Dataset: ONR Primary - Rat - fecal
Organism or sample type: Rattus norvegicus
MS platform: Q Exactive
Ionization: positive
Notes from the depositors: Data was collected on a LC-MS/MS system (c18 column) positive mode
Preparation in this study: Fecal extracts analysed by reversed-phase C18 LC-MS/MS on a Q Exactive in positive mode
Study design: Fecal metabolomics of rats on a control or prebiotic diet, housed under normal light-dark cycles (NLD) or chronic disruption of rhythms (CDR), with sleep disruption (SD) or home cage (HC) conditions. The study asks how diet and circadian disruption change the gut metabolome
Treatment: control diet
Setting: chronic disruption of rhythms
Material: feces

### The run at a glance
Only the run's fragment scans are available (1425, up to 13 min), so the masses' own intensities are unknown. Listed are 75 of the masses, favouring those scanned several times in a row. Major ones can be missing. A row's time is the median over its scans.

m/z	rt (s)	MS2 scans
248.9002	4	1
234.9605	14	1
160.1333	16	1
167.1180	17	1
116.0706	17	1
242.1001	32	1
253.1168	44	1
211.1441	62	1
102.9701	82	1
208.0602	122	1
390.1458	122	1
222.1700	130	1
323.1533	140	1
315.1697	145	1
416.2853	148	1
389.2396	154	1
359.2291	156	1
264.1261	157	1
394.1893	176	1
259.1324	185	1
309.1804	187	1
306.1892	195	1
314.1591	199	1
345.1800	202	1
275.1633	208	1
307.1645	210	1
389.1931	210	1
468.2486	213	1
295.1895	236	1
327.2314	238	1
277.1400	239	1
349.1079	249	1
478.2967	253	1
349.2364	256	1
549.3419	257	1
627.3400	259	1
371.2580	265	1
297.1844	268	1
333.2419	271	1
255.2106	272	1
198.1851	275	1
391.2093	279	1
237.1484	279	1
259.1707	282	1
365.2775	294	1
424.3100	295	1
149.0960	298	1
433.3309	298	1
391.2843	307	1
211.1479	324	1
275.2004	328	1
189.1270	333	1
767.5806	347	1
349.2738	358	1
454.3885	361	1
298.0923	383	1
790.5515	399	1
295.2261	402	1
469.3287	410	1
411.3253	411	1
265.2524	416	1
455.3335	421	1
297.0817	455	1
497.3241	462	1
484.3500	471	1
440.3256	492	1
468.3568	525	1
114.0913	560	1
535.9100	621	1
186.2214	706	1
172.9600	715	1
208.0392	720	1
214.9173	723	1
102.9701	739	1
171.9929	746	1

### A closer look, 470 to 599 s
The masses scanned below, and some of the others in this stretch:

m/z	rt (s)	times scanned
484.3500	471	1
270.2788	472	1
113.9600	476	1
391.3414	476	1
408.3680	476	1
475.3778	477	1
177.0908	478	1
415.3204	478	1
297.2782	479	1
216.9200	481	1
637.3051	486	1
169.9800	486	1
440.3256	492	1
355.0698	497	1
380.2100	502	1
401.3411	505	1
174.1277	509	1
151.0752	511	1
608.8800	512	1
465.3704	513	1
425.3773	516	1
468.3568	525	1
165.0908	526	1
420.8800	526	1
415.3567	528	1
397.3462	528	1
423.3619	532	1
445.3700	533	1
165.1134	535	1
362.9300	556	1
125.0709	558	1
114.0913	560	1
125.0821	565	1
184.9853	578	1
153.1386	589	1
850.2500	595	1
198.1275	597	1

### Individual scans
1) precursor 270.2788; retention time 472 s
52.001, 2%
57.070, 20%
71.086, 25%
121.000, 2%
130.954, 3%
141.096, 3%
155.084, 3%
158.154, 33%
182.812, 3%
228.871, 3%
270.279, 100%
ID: C17H36NO+; most likely C17H35NO as [M+H]+. No structure assigned.
Structure candidates for C17H35NO [M+H]+, most likely first:
  N,N-bis(2-ethylhexyl)formamide, CCCCC(CC)CN(C=O)CC(CC)CCCC: 0.28
  N,N-dioctylformamide, CCCCCCCCN(C=O)CCCCCCCC: 0.06
  N-octylnonanamide, CCCCCCCCNC(=O)CCCCCCCC: 0.04
  something else: 0.62
Fragment ions:
  57.070 C4H9+
  71.086 C5H11+
  158.154 C9H20NO+
  270.279 C17H36NO+ precursor

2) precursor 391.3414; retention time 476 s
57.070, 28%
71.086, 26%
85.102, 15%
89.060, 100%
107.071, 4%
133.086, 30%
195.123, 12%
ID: [M+H]+ of C22H46O5; a weak lead is 2-[2-[2-(2-tetradecoxyethoxy)ethoxy]ethoxy]ethanol, CCCCCCCCCCCCCCOCCOCCOCCOCCO or something close to it. Class: Organooxygen compounds.
Fragment ions:
  57.070 C4H9+
  71.086 C5H11+
  85.102 C6H13+
  107.071 C4H11O3+
  195.123 C8H19O5+

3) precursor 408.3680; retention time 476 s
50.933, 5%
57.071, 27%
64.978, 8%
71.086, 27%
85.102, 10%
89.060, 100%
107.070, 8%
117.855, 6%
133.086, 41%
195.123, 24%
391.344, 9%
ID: Comes out with scan 2, and the two masses fit one molecule, C22H46O5, as [M+H]+ there and [M+NH4]+ here. [M+NH4]+ of C22H46O5; a weak lead is 2-[2-[2-(2-tetradecoxyethoxy)ethoxy]ethoxy]ethanol, CCCCCCCCCCCCCCOCCOCCOCCOCCO or something close to it. Class: Organooxygen compounds.
Fragment ions:
  57.071 C4H9+
  71.086 C5H11+
  85.102 C6H13+
  107.070 C4H11O3+
  195.123 C8H19O5+

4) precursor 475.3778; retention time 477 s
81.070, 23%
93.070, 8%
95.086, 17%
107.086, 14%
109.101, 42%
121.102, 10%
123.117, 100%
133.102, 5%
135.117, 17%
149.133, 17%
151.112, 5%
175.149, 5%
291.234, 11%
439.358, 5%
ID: The ion is C30H51O4+.
Fragment ions:
  81.070 C6H9+
  93.070 C7H9+
  95.086 C7H11+
  107.086 C8H11+
  109.101 C8H13+
  121.102 C9H13+
  123.117 C9H15+
  133.102 C10H13+
  135.117 C10H15+
  149.133 C11H17+
  151.112 C10H15O+
  175.149 C13H19+
  439.358 C30H47O2+

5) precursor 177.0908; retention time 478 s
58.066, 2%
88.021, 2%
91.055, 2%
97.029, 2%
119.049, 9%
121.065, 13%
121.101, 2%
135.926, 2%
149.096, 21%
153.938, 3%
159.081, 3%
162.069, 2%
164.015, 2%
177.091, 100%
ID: The ion is C11H13O2+.
Fragment ions:
  91.055 C7H7+
  97.029 C5H5O2+
  119.049 C8H7O+
  121.065 C8H9O+
  121.101 C9H13+
  149.096 C10H13O+
  159.081 C11H11O+
  177.091 C11H13O2+ precursor

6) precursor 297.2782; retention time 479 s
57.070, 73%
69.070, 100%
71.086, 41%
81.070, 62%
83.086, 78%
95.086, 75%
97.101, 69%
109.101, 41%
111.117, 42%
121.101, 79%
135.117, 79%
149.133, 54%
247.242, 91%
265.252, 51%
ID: The ion is C19H37O2+. Class: Fatty Acyls.
Fragment ions:
  57.070 C4H9+
  69.070 C5H9+
  71.086 C5H11+
  81.070 C6H9+
  83.086 C6H11+
  95.086 C7H11+
  97.101 C7H13+
  109.101 C8H13+
  111.117 C8H15+
  121.101 C9H13+
  135.117 C10H15+
  149.133 C11H17+
  247.242 C18H31+
  265.252 C18H33O+

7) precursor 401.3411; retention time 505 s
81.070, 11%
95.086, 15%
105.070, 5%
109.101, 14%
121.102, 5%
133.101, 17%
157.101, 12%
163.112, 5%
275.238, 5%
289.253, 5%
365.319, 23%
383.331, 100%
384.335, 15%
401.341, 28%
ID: The ion is C27H45O2+. Class: Steroids and steroid derivatives.
Fragment ions:
  81.070 C6H9+
  95.086 C7H11+
  105.070 C8H9+
  109.101 C8H13+
  121.102 C9H13+
  133.101 C10H13+
  157.101 C12H13+
  163.112 C11H15O+
  275.238 C19H31O+
  289.253 C20H33O+
  365.319 C27H41+
  383.331 C27H43O+
  401.341 C27H45O2+ precursor

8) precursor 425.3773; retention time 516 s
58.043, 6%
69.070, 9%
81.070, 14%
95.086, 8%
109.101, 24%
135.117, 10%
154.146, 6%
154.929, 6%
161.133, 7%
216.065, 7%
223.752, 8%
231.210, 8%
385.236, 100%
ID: Ion formula probably C30H49O+. This ion alone may not settle the call. Much of the strong signal is not assigned to this ion.

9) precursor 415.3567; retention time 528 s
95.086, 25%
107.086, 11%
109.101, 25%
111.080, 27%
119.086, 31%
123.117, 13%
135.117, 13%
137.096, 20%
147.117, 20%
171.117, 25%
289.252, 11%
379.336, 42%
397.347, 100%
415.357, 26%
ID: C28H47O2+; most likely C28H46O2 as [M+H]+. No structure assigned. Class: Steroids and steroid derivatives.
Fragment ions:
  95.086 C7H11+
  107.086 C8H11+
  109.101 C8H13+
  111.080 C7H11O+
  119.086 C9H11+
  123.117 C9H15+
  135.117 C10H15+
  137.096 C9H13O+
  147.117 C11H15+
  171.117 C13H15+
  289.252 C20H33O+
  379.336 C28H43+
  397.347 C28H45O+
  415.357 C28H47O2+ precursor

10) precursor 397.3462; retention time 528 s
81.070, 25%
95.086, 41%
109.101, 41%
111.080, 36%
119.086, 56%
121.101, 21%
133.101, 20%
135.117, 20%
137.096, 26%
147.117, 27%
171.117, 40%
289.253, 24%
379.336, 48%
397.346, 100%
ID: Appears at about the same time as scan 9, and the two masses fit one molecule, C28H46O2, as [M+H]+ there and [M+H-H2O]+ here. The ion is then C28H45O+.
Fragment ions:
  81.070 C6H9+
  95.086 C7H11+
  109.101 C8H13+
  111.080 C7H11O+
  119.086 C9H11+
  121.101 C9H13+
  133.101 C10H13+
  135.117 C10H15+
  137.096 C9H13O+
  147.117 C11H15+
  171.117 C13H15+
  289.253 C20H33O+
  379.336 C28H43+
  397.346 C28H45O+ precursor

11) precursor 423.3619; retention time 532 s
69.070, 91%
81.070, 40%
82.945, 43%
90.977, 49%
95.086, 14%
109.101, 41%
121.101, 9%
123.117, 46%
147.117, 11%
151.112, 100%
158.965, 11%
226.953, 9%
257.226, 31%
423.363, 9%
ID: Ion formula probably C30H47O+.
Structure candidates for C30H48O2 [M+H-H2O]+, most likely first:
  Ganodermadiol, CC(=CCCC(C)C1CCC2(C)C3=CCC4C(C)(CCC(O)C4(C)C)C3=CCC12C)CO: 0.25
  CC(C)=CCCC(C)C1CC(O)C2(C)C3=CCC4C(C)(CCC(O)C4(C)C)C3=CCC12C: 0.05
  something else: 0.70
Fragment ions:
  69.070 C5H9+
  81.070 C6H9+
  95.086 C7H11+
  109.101 C8H13+
  121.101 C9H13+
  123.117 C9H15+
  147.117 C11H15+
  151.112 C10H15O+
  257.226 C19H29+
  423.363 C30H47O+ precursor

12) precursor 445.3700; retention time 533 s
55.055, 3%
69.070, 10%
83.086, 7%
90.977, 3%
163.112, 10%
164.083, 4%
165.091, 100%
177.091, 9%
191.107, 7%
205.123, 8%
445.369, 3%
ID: The ion is C29H49O3+.
Structure candidates for C29H48O3 [M+H]+, most likely first:
  Cc1c(C)c2c(c(C)c1O)CC(=O)C(C)(CCCC(C)CCCC(C)CCCC(C)C)O2: 0.07
  Cc1c(C)c2c(c(C)c1O)CCC(C)(CCCC(C)CCCC(C)CCCC(C)C=O)O2 (in silico): 0.05
  something else: 0.88
Fragment ions:
  69.070 C5H9+
  83.086 C6H11+
  163.112 C11H15O+
  165.091 C10H13O2+
  177.091 C11H13O2+
  191.107 C12H15O2+
  205.123 C13H17O2+
  445.369 C29H49O3+ precursor

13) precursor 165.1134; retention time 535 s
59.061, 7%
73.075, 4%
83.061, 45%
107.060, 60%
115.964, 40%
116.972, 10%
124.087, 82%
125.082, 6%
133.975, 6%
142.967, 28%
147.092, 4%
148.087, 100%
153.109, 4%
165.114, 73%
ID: The ion is C8H13N4+.
Fragment ions:
  59.061 C2H7N2+
  83.061 C4H7N2+
  107.060 C6H7N2+
  124.087 C6H10N3+
  125.082 C5H9N4+
  148.087 C8H10N3+
  165.114 C8H13N4+ precursor

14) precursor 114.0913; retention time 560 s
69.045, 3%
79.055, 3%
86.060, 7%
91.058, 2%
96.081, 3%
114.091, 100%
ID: C6H12NO+; most likely C6H11NO as [M+H]+. No structure assigned.
Structure candidates for C6H11NO [M+H]+, most likely first:
  1-Ethyl-2-pyrrolidinone, CCN1CCCC1=O: 0.28
  2-ethoxybut-2-en-1-imine, CC=C(C=N)OCC: 0.03
  something else: 0.69
Fragment ions:
  79.055 C6H7+
  86.060 C4H8NO+
  96.081 C6H10N+
  114.091 C6H12NO+ precursor

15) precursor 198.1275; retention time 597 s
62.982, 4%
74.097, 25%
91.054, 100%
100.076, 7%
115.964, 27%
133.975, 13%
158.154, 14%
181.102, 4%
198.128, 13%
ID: The ion is C14H16N+. Class: Benzene and substituted derivatives.
Fragment ions:
  91.054 C7H7+
  198.128 C14H16N+ precursor

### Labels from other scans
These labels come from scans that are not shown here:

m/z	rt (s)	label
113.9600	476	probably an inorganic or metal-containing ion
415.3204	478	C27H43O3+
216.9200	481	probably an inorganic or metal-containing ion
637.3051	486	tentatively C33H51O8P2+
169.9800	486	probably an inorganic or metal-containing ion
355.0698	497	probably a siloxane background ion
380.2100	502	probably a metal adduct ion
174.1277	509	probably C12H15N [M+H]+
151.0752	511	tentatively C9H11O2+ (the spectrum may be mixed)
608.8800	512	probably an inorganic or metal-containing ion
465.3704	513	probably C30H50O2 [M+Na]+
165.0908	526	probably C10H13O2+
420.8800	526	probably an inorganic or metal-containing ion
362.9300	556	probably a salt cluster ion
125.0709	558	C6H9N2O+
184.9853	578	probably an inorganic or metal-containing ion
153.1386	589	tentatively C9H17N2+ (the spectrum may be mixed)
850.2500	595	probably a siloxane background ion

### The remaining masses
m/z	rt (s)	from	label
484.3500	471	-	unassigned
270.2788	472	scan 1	probably C17H35NO [M+H]+
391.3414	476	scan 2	tentatively 2-[2-[2-(2-tetradecoxyethoxy)ethoxy]ethoxy]ethanol or an isomer, C22H46O5 [M+H]+, usually a lab contaminant
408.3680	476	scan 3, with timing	probably [M+NH4]+ of the molecule that gives 391.3414 (C22H46O5), usually a lab contaminant
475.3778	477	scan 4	C30H51O4+
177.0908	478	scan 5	C11H13O2+
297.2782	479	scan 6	C19H37O2+
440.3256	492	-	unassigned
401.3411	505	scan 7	C27H45O2+
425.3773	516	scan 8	tentatively C30H49O+ (the spectrum may be mixed)
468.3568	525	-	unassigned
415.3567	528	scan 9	probably C28H46O2 [M+H]+
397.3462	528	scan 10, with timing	probably [M+H-H2O]+ of the molecule that gives 415.3567 (C28H46O2)
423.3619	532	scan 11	tentatively C30H47O+
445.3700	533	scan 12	C29H49O3+
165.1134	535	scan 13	C8H13N4+
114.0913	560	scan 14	probably C6H11NO [M+H]+
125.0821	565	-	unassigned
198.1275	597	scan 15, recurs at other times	C14H16N+ (perhaps background, or a peak's tail)

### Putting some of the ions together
- At 476 s, 2 masses probably come from one molecule, tentatively 2-[2-[2-(2-tetradecoxyethoxy)ethoxy]ethoxy]ethanol or an isomer (C22H46O5), usually a lab contaminant: 391.3414 [M+H]+ and 408.3680 [M+NH4]+.
- At 528 s, 2 masses probably come from one molecule, C28H46O2: 415.3567 [M+H]+ and 397.3462 [M+H-H2O]+.